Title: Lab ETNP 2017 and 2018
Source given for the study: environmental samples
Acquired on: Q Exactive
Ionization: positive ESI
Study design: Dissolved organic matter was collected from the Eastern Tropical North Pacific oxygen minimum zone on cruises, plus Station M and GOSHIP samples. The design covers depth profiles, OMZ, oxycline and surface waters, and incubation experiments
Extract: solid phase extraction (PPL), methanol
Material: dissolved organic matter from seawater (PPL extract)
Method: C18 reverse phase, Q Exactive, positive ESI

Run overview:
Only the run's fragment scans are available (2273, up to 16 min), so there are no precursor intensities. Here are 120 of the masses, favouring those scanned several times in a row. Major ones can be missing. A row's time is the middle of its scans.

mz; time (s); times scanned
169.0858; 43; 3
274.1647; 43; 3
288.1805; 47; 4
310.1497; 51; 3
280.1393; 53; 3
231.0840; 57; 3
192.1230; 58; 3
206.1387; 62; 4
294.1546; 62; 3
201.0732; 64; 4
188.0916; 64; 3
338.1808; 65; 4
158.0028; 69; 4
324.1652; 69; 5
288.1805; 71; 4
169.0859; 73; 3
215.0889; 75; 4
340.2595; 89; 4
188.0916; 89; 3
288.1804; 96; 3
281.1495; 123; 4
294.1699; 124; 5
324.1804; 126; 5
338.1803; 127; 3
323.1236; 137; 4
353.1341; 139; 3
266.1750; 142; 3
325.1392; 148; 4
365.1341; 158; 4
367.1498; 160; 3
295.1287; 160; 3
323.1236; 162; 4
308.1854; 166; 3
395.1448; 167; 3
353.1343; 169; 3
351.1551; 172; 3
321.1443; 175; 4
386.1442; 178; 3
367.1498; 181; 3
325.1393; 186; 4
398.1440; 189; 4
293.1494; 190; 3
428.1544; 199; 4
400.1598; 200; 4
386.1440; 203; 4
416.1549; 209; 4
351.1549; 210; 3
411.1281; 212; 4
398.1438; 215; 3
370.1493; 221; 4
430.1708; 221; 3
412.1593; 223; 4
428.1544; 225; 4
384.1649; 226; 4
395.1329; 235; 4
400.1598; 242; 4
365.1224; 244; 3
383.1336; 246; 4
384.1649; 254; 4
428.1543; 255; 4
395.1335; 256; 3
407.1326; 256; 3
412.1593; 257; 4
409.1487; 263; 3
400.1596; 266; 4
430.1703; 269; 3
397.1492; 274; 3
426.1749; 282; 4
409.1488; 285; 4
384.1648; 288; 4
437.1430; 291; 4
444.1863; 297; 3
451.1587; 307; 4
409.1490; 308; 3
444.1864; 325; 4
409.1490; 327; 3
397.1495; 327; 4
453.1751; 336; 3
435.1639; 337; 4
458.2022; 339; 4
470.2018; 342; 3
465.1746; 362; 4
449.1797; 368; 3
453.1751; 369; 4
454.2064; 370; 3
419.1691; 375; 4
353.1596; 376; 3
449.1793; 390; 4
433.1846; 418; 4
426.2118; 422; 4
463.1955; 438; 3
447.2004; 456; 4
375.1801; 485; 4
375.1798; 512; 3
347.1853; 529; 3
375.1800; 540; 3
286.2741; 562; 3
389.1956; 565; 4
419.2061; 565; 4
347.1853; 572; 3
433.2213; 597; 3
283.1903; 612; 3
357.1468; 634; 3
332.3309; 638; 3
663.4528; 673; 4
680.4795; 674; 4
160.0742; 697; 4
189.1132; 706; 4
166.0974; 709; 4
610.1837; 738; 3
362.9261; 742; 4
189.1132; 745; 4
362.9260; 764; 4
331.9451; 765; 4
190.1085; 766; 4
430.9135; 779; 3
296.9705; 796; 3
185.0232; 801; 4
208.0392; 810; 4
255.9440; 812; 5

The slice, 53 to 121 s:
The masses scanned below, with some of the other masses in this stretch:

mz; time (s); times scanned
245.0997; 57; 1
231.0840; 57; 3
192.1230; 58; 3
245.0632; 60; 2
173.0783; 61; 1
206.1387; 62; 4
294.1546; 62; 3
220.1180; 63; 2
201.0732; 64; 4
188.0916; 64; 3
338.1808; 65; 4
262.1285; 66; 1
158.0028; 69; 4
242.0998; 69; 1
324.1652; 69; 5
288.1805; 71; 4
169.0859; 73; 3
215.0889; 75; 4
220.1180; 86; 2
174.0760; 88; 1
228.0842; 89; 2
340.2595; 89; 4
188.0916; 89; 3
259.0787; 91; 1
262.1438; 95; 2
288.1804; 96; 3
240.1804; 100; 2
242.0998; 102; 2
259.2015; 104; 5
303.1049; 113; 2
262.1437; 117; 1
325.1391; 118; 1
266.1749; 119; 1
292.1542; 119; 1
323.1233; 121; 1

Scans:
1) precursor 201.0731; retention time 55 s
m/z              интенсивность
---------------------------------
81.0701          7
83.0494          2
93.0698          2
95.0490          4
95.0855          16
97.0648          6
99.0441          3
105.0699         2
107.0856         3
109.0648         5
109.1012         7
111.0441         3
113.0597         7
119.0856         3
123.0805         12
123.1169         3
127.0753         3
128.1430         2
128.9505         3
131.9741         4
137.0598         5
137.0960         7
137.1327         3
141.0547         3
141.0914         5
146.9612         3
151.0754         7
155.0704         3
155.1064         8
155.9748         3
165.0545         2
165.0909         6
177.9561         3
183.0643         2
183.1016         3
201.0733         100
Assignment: Best ion formula, uncertain: C7H14NaO5+. This ion alone may not settle the call.

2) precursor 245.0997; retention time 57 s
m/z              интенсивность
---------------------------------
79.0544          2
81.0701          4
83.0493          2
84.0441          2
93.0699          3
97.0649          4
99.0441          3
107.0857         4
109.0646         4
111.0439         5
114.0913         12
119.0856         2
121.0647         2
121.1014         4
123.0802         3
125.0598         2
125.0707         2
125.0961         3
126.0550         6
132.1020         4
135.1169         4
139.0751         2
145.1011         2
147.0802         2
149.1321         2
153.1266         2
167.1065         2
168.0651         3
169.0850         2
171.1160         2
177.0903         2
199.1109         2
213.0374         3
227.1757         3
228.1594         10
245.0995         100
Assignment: Best ion formula, uncertain: C9H18NaO6+. This scan alone may not settle the call.

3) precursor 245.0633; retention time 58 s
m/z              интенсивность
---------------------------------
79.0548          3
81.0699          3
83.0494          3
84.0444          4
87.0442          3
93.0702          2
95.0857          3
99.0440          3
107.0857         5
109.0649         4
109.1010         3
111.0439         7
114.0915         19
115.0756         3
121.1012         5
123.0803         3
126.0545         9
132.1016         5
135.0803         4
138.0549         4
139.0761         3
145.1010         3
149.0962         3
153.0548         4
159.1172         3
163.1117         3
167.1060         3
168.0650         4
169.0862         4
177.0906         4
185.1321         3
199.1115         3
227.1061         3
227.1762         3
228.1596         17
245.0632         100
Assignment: Small ions: 138.0549 C7H8NO2+, 126.0545 C6H8NO2+, 115.0756 C6H11O2+, 107.0857 C8H11+, 99.0440 C5H7O2+, 93.0702 C7H9+, 87.0442 C4H7O2+, 84.0444 C4H6NO+, 83.0494 C5H7O+, 81.0699 C6H9+. Often a marker: 84.0444 (glutamate or glutamine fragment); isomers are possible.

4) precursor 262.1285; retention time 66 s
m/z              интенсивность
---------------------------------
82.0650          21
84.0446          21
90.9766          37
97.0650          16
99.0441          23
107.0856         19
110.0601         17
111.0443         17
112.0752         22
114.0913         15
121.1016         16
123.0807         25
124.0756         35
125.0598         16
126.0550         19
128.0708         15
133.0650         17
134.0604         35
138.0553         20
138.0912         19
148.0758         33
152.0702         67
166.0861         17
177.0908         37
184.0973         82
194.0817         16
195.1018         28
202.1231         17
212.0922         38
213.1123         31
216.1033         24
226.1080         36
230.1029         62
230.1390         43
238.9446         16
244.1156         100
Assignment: Composition C11H20NO6+; not identified further. This scan alone may not settle the call. (p = 0.93).
Peak formulas, by exact mass: 230.1029: C10H16NO5+ (loss of CH4O); 226.1080: C11H16NO4+ (loss of 2 H2O); 212.0922: C10H14NO4+; 194.0817: C10H12NO3+; 184.0973: C9H14NO3+ (loss of C2H6O3); 166.0861: C9H12NO2+; 152.0702: C8H10NO2+; 148.0758: C9H10NO+; 138.0912: C8H12NO+; 138.0553: C7H8NO2+; 134.0604: C8H8NO+; 133.0650: C9H9O+; 128.0708: C6H10NO2+; 126.0550: C6H8NO2+; 125.0598: C7H9O2+; 124.0756: C7H10NO+; 123.0807: C8H11O+; 121.1016: C9H13+; 114.0913: C6H12NO+; 112.0752: C6H10NO+; 111.0443: C6H7O2+; 110.0601: C6H8NO+; 107.0856: C8H11+; 99.0441: C5H7O2+; 97.0650: C6H9O+; 84.0446: C4H6NO+; 82.0650: C5H8N+

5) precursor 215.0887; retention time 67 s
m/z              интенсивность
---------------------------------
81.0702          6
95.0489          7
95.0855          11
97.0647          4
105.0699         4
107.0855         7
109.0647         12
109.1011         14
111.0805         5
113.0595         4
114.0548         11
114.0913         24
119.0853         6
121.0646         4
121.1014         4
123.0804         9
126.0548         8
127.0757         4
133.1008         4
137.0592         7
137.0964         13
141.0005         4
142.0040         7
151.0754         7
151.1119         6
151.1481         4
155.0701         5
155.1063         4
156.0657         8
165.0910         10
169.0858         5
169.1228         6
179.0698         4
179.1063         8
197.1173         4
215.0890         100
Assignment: Best ion formula, uncertain: C8H16NaO5+. This scan alone may not settle the call.

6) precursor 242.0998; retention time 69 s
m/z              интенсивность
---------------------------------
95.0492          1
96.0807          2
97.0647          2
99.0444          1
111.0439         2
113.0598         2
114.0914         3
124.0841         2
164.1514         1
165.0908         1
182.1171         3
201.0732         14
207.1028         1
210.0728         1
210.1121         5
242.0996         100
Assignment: Best ion formula, uncertain: C9H17NNaO5+. This scan alone may not settle the call. (p = 0.75).
Peak formulas, by exact mass: 242.0996: C9H17NNaO5+ precursor; 210.0728: C8H13NNaO4+ (loss of CH4O); 201.0732: C7H14NaO5+ (loss of C2H3N); 114.0914: C6H12NO+; 113.0598: C6H9O2+; 111.0439: C6H7O2+; 99.0444: C5H7O2+; 97.0647: C6H9O+; 96.0807: C6H10N+; 95.0492: C6H7O+

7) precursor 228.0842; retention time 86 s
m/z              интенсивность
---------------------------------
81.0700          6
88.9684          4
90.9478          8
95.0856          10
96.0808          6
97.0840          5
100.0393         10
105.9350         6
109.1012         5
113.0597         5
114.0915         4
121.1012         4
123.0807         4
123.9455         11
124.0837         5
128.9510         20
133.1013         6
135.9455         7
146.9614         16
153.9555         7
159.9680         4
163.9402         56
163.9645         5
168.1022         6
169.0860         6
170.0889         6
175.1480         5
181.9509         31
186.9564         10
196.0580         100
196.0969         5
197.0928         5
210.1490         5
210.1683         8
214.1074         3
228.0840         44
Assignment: Best ion formula, uncertain: C8H15NNaO5+.

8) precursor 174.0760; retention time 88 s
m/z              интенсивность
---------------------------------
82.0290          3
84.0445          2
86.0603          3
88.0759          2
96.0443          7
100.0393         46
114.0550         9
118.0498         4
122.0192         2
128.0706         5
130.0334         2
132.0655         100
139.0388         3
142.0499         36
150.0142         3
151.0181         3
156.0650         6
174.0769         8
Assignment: Ion C7H12NO4+, likely [M+H]+ of C7H11NO4; structure open. (p = 0.89).
Peak formulas, by exact mass: 174.0769: C7H12NO4+ precursor; 156.0650: C7H10NO3+ (loss of H2O); 142.0499: C6H8NO3+ (loss of CH4O); 132.0655: C5H10NO3+ (loss of C2H2O); 128.0706: C6H10NO2+ (loss of CH2O2); 118.0498: C4H8NO3+ (loss of C3H4O); 114.0550: C5H8NO2+ (loss of C2H4O2); 100.0393: C4H6NO2+ (loss of C3H6O2); 96.0443: C5H6NO+ (loss of C2H6O3)

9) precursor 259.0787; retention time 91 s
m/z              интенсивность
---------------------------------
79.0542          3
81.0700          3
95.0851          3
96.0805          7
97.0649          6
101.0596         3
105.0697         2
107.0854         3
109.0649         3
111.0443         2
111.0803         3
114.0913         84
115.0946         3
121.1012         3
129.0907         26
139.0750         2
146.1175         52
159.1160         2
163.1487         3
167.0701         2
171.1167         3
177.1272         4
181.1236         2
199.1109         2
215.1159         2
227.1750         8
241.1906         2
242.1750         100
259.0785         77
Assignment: Small ions: 129.0907 C7H13O2+, 97.0649 C6H9O+, 96.0805 C6H10N+.

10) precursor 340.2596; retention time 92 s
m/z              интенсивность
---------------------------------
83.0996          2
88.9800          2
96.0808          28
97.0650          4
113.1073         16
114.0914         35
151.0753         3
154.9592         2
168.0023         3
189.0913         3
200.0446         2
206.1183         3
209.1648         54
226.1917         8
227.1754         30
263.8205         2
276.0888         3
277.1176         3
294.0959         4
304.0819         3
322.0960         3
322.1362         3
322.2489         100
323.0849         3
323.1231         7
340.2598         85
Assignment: [M+H]+ of C18H33N3O3, probably O=C1CCCCCNC(=O)CCCCCNC(=O)CCCCCN1. (p = 0.74). Class: Lactams.
Peak formulas, by exact mass: 340.2598: C18H34N3O3+ precursor; 322.2489: C18H32N3O2+ (loss of H2O); 227.1754: C12H23N2O2+; 226.1917: C12H24N3O+; 209.1648: C12H21N2O+; 114.0914: C6H12NO+; 113.1073: C6H13N2+; 96.0808: C6H10N+
Structure candidates for C18H33N3O3 [M+H]+, most likely first: O=C1CCCCCNC(=O)CCCCCNC(=O)CCCCCN1 74%; none of these 26%

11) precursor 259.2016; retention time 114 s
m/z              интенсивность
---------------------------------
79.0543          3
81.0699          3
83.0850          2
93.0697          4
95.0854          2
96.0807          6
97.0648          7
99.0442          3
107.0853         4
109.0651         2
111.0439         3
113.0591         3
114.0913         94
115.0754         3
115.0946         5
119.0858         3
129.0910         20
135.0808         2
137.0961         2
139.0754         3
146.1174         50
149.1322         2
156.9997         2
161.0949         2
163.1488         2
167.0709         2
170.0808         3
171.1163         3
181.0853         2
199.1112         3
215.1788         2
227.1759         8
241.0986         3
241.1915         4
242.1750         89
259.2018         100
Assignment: Ion C13H27N2O3+, likely [M+H]+ of C13H26N2O3; structure open. (p = 0.95). Class: Fatty Acyls.
Peak formulas, by exact mass: 259.2018: C13H27N2O3+ precursor; 242.1750: C13H24NO3+ (loss of NH3); 241.1915: C13H25N2O2+ (loss of H2O); 227.1759: C12H23N2O2+ (loss of CH4O); 146.1174: C7H16NO2+; 129.0910: C7H13O2+; 114.0913: C6H12NO+; 107.0853: C8H11+; 97.0648: C6H9O+; 96.0807: C6H10N+; 93.0697: C7H9+
Structure candidates for C13H26N2O3 [M+H]+, most likely first: methyl 6-(6-aminohexanoylamino)hexanoate, COC(=O)CCCCCNC(=O)CCCCCN (in silico) 21%; none of these 79%

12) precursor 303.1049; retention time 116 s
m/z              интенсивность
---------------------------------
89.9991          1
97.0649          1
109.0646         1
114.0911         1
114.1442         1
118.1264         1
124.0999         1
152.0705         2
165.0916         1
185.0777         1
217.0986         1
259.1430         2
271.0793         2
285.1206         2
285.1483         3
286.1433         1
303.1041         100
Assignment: Best ion formula, uncertain: C11H20NaO8+. This scan alone may not settle the call.

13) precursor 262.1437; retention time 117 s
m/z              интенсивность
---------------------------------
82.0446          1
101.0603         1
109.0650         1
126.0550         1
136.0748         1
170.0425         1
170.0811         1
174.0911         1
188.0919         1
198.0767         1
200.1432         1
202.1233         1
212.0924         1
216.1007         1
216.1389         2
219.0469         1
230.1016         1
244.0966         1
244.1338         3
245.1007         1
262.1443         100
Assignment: Composition C15H20NO3+; not identified further. (p = 0.97).
Peak formulas, by exact mass: 262.1443: C15H20NO3+ precursor; 244.1338: C15H18NO2+ (loss of H2O); 216.1389: C14H18NO+ (loss of CH2O2); 202.1233: C13H16NO+ (loss of C2H4O2); 200.1432: C14H18N+ (loss of CH2O3); 174.0911: C11H12NO+ (loss of C4H8O2); 170.0811: C8H12NO3+ (loss of C7H8); 136.0748: C8H10NO+; 126.0550: C6H8NO2+; 109.0650: C7H9O+; 101.0603: C5H9O2+

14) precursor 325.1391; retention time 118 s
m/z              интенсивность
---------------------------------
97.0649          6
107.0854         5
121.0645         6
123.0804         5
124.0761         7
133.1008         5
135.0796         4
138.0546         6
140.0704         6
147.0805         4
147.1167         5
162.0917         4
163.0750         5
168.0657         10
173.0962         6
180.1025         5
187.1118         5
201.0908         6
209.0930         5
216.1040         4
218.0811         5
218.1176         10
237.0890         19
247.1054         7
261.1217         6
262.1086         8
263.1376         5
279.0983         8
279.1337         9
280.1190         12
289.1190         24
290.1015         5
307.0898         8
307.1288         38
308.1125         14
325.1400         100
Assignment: Ion C15H21N2O6+, likely [M+H]+ of C15H20N2O6; structure open. (p = 0.83).
Peak formulas, by exact mass: 325.1400: C15H21N2O6+ precursor; 308.1125: C15H18NO6+ (loss of NH3); 307.1288: C15H19N2O5+ (loss of H2O); 290.1015: C15H16NO5+ (loss of H2O + NH3); 289.1190: C15H17N2O4+ (loss of 2 H2O); 279.1337: C14H19N2O4+ (loss of CH2O2); 279.0983: C13H15N2O5+ (loss of C2H6O); 218.1176: C13H16NO2+; 218.0811: C12H12NO3+; 209.0930: C10H13N2O3+; 201.0908: C13H13O2+; 187.1118: C13H15O+; 180.1025: C10H14NO2+; 173.0962: C12H13O+; 168.0657: C8H10NO3+; 163.0750: C10H11O2+; 162.0917: C10H12NO+; 147.1167: C11H15+; 147.0805: C10H11O+; 140.0704: C7H10NO2+; 138.0546: C7H8NO2+; 135.0796: C9H11O+; 133.1008: C10H13+; 124.0761: C7H10NO+; 123.0804: C8H11O+; 121.0645: C8H9O+; 107.0854: C8H11+; 97.0649: C6H9O+

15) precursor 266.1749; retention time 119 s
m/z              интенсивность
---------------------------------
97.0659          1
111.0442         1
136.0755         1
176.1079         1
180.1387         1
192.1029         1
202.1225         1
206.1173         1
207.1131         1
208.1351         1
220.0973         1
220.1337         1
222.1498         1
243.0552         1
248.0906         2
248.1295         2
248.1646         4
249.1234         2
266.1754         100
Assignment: Composition C15H24NO3+; not identified further. (p = 0.91).
Peak formulas, by exact mass: 266.1754: C15H24NO3+ precursor; 248.1646: C15H22NO2+ (loss of H2O); 222.1498: C13H20NO2+ (loss of C2H4O); 220.1337: C13H18NO2+ (loss of C2H6O); 206.1173: C12H16NO2+ (loss of C3H8O); 202.1225: C13H16NO+; 192.1029: C11H14NO2+ (loss of C4H10O); 180.1387: C11H18NO+ (loss of C4H6O2); 176.1079: C11H14NO+ (loss of C4H10O2); 136.0755: C8H10NO+; 111.0442: C6H7O2+

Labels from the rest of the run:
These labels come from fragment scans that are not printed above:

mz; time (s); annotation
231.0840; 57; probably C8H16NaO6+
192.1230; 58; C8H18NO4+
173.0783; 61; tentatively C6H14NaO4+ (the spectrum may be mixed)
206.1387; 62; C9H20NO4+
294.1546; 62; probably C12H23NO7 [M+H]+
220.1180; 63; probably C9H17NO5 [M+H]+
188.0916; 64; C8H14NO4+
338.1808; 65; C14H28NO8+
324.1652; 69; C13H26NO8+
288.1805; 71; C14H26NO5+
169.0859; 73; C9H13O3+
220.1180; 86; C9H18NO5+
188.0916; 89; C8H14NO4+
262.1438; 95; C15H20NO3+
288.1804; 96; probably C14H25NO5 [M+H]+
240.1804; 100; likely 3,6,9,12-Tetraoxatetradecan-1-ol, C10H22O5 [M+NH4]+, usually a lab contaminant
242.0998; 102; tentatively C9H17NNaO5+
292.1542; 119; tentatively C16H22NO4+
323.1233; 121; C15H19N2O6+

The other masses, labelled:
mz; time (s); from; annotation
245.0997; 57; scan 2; tentatively C9H18NaO6+
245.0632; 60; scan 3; unknown
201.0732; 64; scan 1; tentatively C7H14NaO5+
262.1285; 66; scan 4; probably C11H20NO6+
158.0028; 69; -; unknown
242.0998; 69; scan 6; tentatively C9H17NNaO5+
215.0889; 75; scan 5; tentatively C8H16NaO5+
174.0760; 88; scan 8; probably C7H11NO4 [M+H]+
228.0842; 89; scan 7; tentatively C8H15NNaO5+
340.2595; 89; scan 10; likely O=C1CCCCCNC(=O)CCCCCNC(=O)CCCCCN1, C18H33N3O3 [M+H]+, usually a lab contaminant
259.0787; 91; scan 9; unknown
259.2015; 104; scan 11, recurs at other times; probably C13H26N2O3 [M+H]+ (perhaps background, or a peak's tail)
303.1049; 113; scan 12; tentatively C11H20NaO8+
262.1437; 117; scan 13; C15H20NO3+
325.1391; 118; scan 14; probably C15H20N2O6 [M+H]+
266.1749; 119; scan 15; C15H24NO3+